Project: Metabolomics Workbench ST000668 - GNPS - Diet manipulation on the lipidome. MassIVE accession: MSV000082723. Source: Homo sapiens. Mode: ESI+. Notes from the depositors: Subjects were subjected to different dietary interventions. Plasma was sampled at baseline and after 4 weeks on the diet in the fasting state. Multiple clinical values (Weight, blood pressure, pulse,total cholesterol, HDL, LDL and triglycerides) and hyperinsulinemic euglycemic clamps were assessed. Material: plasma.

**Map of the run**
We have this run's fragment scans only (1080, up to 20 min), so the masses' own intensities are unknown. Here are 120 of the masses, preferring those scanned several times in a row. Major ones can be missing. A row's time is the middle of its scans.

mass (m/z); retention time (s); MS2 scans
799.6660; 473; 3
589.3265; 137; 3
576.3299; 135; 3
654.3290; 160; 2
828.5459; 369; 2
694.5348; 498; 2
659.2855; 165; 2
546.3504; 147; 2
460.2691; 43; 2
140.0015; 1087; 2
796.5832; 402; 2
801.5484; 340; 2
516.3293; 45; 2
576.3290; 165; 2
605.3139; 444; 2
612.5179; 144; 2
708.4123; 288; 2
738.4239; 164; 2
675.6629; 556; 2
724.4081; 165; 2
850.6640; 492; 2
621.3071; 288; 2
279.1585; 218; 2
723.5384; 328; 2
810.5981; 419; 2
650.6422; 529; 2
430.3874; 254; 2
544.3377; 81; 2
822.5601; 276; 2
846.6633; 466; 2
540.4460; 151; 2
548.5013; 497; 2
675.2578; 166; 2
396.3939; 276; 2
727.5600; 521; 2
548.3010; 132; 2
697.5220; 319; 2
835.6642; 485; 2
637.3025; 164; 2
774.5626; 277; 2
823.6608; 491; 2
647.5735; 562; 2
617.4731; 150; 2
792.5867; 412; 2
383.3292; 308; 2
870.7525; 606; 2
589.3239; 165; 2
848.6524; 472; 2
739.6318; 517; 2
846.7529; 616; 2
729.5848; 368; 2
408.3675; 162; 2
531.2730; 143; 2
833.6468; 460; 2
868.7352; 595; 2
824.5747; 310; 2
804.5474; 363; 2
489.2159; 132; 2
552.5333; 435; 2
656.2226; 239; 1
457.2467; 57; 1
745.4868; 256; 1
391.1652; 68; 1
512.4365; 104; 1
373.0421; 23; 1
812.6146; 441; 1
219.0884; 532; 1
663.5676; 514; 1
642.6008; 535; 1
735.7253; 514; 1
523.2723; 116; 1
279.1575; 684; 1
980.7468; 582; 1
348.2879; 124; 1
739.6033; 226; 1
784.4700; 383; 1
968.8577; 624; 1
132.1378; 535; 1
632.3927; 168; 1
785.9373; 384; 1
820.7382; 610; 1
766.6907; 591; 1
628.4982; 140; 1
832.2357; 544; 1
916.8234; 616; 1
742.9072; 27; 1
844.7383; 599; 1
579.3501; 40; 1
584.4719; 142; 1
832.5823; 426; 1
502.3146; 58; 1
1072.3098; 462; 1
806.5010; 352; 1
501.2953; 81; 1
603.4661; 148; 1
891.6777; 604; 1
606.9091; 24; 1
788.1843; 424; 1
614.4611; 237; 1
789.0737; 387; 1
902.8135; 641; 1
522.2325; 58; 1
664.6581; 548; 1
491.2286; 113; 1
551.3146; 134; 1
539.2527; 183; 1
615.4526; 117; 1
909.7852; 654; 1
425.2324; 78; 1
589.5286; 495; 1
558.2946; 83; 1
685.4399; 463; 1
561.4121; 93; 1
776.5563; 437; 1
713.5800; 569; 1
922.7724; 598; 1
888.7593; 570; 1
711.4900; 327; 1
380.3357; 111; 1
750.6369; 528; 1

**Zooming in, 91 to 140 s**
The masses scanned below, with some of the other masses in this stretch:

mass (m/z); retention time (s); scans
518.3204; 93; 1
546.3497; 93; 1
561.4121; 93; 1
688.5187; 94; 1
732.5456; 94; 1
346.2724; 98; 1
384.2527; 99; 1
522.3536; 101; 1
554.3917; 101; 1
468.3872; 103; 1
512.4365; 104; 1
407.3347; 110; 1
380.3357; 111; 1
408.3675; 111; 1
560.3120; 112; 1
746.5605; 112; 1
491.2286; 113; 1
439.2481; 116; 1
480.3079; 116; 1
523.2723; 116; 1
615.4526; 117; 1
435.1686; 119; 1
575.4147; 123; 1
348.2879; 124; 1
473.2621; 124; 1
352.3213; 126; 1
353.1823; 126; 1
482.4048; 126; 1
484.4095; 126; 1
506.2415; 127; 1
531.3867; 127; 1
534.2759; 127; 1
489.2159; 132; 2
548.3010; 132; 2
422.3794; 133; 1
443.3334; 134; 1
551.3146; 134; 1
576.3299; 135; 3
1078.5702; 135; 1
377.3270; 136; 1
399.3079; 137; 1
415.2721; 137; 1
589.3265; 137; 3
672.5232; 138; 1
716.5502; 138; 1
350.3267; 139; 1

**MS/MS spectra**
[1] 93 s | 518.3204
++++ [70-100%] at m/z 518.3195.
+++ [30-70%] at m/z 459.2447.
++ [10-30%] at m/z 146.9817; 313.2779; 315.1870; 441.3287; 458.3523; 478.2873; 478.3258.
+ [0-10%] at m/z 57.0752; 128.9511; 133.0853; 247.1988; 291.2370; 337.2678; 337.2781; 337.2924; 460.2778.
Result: Tentative composition C24H50NNaO7P+. Estimated probability 0.74.
Assigned peaks:
- 146.9817: C2H5NaO4P+
- 459.2447: C21H41NaO7P+ loss of C3H9N
- 478.2873: C21H46NNaO7P+ loss of C3H4
- 518.3195: C24H50NNaO7P+ precursor

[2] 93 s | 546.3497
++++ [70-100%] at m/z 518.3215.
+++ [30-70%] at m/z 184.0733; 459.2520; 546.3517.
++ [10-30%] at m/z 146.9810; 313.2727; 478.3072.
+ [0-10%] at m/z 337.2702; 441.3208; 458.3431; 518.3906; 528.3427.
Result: Probably LPC 20:3, C28H52NO7P, as [M+H]+. Estimated probability 0.71.
Assigned peaks:
- 184.0733: C5H15NO4P+
- 313.2727: C19H37O3+
- 459.2520: C23H40O7P+ loss of C5H13N
- 478.3072: C27H45NO4P+
- 518.3215: C26H49NO7P+ loss of C2H4
- 528.3427: C28H51NO6P+ loss of H2O
- 546.3517: C28H53NO7P+ precursor

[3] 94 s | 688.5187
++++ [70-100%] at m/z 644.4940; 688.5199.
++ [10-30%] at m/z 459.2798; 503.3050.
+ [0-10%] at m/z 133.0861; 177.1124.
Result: Tentative composition C34H74NO12+. This scan alone may not settle the call.

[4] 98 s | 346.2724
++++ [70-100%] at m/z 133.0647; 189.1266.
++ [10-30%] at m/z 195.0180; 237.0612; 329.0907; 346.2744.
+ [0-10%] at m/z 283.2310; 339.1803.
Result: Tentative composition C22H36NO2+. Estimated probability 0.89.
Assigned peaks:
- 133.0647: C9H9O+
- 189.1266: C13H17O+
- 346.2744: C22H36NO2+ precursor

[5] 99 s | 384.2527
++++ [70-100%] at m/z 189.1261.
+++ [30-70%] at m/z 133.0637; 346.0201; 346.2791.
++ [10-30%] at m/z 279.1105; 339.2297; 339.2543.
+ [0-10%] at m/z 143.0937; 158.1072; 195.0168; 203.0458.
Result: Tentative composition C24H34NO3+. Estimated probability 0.75.
Assigned peaks:
- 133.0637: C9H9O+
- 189.1261: C13H17O+
- 339.2297: C23H31O2+ loss of CH3NO

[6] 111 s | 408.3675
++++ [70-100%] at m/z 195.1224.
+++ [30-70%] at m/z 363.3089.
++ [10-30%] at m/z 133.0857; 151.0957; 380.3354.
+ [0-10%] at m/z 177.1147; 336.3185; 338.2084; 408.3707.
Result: Likely formula C22H46O5 ([M+NH4]+, ion C22H50NO5+). Estimated probability 0.71.
Assigned peaks:
- 151.0957: C6H15O4+
- 195.1224: C8H19O5+
- 363.3089: C20H43O5+ loss of C2H7N
- 408.3707: C22H50NO5+ precursor
Possible structures for C22H46O5 [M+NH4]+ (probability):
- 49% 2-[2-[2-(2-tetradecoxyethoxy)ethoxy]ethoxy]ethanol, CCCCCCCCCCCCCCOCCOCCOCCOCCO
- 51% something else

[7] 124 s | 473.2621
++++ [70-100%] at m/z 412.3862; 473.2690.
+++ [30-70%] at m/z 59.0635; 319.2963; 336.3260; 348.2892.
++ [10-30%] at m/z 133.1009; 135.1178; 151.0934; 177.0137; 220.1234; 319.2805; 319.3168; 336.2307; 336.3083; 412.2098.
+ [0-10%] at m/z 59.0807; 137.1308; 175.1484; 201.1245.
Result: Low-mass fragments fit 135.1178 C10H15+, 133.1009 C10H13+.

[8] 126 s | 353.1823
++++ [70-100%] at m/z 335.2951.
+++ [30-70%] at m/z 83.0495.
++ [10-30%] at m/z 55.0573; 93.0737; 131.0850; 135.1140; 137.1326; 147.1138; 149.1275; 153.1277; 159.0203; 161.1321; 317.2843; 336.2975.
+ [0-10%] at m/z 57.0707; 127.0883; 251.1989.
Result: Low-mass fragments fit 161.1321 C12H17+, 149.1275 C6H17N2O2+, 137.1326 C10H17+, 57.0707 C4H9+.

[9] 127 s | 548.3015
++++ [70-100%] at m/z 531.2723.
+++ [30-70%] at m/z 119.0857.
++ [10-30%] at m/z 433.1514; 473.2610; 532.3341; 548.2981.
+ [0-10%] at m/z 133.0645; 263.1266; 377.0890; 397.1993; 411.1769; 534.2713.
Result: Likely formula C33H38O6 ([M+NH4]+, ion C33H42NO6+). Estimated probability 0.87.
Assigned peaks:
- 119.0857: C9H11+
- 133.0645: C9H9O+
- 263.1266: C15H19O4+
- 397.1993: C24H29O5+
- 411.1769: C24H27O6+
- 531.2723: C33H39O6+ loss of NH3
- 548.2981: C33H42NO6+ precursor

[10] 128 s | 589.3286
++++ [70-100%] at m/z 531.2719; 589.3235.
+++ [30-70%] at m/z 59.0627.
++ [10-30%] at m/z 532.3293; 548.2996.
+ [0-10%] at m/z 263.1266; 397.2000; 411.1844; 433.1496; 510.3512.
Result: Tentative composition C35H45N2O6+. This ion alone may not settle the call. Estimated probability 0.74.
Assigned peaks:
- 263.1266: C15H19O4+
- 397.2000: C24H29O5+
- 531.2719: C33H39O6+ loss of C2H6N2
- 548.2996: C33H42NO6+ loss of C2H3N
- 589.3235: C35H45N2O6+ precursor

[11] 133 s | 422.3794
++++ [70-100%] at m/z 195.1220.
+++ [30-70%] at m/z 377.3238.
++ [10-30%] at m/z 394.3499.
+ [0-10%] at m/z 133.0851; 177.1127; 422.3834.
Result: [M+NH4]+ of C23H48O5; a weak lead is 2-[2-[2-(2-pentadecoxyethoxy)ethoxy]ethoxy]ethanol, CCCCCCCCCCCCCCCOCCOCCOCCOCCO or something close to it. This scan alone may not settle the call. Estimated probability 0.58.
Assigned peaks:
- 195.1220: C8H19O5+
- 377.3238: C21H45O5+ loss of C2H7N
- 422.3834: C23H52NO5+ precursor

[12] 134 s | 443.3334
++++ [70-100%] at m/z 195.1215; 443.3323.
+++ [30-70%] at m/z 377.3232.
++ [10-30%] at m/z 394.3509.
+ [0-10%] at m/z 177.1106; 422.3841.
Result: Tentative composition C23H48NaO6+. This scan alone may not settle the call. Estimated probability 0.86.
Assigned peaks:
- 195.1215: C8H19O5+
- 377.3232: C21H45O5+ loss of C2H3NaO
- 443.3323: C23H48NaO6+ precursor

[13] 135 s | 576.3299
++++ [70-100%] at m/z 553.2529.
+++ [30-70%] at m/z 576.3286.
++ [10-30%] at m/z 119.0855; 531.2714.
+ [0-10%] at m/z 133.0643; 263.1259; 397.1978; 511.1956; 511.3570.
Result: Neutral losses: C2H7N to 531.2714. Low-mass fragments fit 119.0855 C9H11+.

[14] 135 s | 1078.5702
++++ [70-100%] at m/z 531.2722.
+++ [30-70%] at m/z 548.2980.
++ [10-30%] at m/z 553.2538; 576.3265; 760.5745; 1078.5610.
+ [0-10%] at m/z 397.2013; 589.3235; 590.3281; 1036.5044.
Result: Elutes with scan 9, and together they fit one molecule, C33H38O6, as [M+NH4]+ there and [2M+NH4]+ here. The ion is then C66H80NO12+.

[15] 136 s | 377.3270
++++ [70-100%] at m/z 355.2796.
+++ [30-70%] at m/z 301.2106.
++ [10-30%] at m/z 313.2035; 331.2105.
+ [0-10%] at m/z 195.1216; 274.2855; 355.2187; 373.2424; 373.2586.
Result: Tentative composition C21H45O5+. This scan alone may not settle the call. Some main peaks are unassigned, so the spectrum may be mixed.

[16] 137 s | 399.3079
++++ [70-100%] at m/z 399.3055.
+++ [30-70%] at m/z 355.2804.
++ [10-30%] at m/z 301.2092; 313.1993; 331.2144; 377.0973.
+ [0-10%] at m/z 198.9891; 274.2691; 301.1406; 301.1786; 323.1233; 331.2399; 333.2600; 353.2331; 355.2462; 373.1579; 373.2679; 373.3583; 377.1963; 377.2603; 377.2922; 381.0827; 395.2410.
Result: Tentative composition C21H44NaO5+. This scan alone may not settle the call. Estimated probability 0.74.
Assigned peaks:
- 313.1993: C15H30NaO5+ loss of C6H14
- 355.2462: C18H36NaO5+ loss of C3H8
- 355.2804: C19H40NaO4+ loss of C2H4O
- 399.3055: C21H44NaO5+ precursor

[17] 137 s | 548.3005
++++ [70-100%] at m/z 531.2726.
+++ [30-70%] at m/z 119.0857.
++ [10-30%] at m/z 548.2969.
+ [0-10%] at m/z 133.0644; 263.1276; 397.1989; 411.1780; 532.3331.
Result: Likely formula C33H38O6 ([M+NH4]+, ion C33H42NO6+). Estimated probability 0.90.
Assigned peaks:
- 119.0857: C9H11+
- 133.0644: C9H9O+
- 263.1276: C15H19O4+
- 397.1989: C24H29O5+
- 411.1780: C24H27O6+
- 531.2726: C33H39O6+ loss of NH3
- 548.2969: C33H42NO6+ precursor

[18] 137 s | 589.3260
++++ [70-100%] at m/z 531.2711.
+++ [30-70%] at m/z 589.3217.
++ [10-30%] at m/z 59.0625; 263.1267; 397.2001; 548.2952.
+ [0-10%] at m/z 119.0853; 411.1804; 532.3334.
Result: Tentative composition C35H45N2O6+. This ion alone may not settle the call. Estimated probability 0.86.
Assigned peaks:
- 119.0853: C9H11+
- 263.1267: C15H19O4+
- 397.2001: C24H29O5+
- 411.1804: C24H27O6+
- 531.2711: C33H39O6+ loss of C2H6N2
- 548.2952: C33H42NO6+ loss of C2H3N
- 589.3217: C35H45N2O6+ precursor

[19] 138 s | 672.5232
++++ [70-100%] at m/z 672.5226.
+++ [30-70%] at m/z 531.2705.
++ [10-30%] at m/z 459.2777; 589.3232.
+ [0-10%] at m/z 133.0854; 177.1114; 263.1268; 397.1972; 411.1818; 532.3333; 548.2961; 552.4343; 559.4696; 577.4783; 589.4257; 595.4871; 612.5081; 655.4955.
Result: The ion is C34H74NO11+. This scan alone may not settle the call.

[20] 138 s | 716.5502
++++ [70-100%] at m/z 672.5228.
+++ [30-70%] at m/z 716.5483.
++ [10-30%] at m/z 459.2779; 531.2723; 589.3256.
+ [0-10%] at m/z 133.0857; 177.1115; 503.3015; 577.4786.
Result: Tentative composition C36H78NO12+.

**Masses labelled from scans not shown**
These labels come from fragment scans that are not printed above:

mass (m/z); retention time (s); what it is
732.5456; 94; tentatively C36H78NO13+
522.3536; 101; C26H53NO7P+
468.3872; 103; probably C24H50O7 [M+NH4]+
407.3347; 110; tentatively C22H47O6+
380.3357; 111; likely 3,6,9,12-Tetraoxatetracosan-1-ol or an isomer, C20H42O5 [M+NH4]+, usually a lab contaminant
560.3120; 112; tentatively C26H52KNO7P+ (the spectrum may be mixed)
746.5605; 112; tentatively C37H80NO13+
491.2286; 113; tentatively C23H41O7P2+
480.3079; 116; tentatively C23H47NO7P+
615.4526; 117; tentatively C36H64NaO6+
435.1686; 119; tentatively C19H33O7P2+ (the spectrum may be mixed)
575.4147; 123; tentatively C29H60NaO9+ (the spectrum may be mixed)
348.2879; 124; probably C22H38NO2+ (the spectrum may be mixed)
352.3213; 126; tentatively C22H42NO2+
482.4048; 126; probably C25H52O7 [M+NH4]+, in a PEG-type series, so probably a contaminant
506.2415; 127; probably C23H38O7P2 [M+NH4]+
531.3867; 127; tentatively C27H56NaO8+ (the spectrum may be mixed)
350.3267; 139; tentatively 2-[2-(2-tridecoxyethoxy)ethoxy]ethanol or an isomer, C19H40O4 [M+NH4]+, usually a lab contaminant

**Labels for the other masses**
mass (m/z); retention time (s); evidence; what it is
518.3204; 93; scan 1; tentatively C24H50NNaO7P+
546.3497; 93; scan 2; likely LPC 20:3, C28H52NO7P [M+H]+
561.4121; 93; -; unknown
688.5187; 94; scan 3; tentatively C34H74NO12+
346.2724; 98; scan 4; tentatively C22H36NO2+
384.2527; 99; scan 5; tentatively C24H34NO3+
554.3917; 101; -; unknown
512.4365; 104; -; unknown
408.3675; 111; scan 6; probably C22H46O5 [M+NH4]+
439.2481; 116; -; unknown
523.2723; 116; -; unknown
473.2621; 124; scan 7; unknown
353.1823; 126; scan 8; unknown
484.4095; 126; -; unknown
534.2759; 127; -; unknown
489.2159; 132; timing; probably [M+H]+ of the molecule that gives 506.2415 (C23H38O7P2)
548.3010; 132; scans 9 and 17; probably C33H38O6 [M+NH4]+
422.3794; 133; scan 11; tentatively 2-[2-[2-(2-pentadecoxyethoxy)ethoxy]ethoxy]ethanol or an isomer, C23H48O5 [M+NH4]+, usually a lab contaminant
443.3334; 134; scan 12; tentatively C23H48NaO6+
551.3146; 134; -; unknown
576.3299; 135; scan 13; unknown
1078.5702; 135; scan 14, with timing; probably [2M+NH4]+ of the molecule that gives 548.3010 (C33H38O6)
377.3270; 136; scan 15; tentatively C21H45O5+ (the spectrum may be mixed)
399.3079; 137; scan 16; tentatively C21H44NaO5+
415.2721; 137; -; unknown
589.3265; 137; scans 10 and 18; tentatively C35H45N2O6+
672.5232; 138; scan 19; probably C34H74NO11+, in a PEG-type series, so probably a contaminant
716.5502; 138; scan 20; tentatively C36H78NO12+, in a PEG-type series, so probably a contaminant

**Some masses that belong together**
- At 127 s, 2 masses probably come from one molecule, C23H38O7P2: 506.2415 [M+NH4]+ and 489.2159 [M+H]+.
- At 132 s, 2 masses probably come from one molecule, C33H38O6: 548.3010 [M+NH4]+ and 1078.5702 [2M+NH4]+.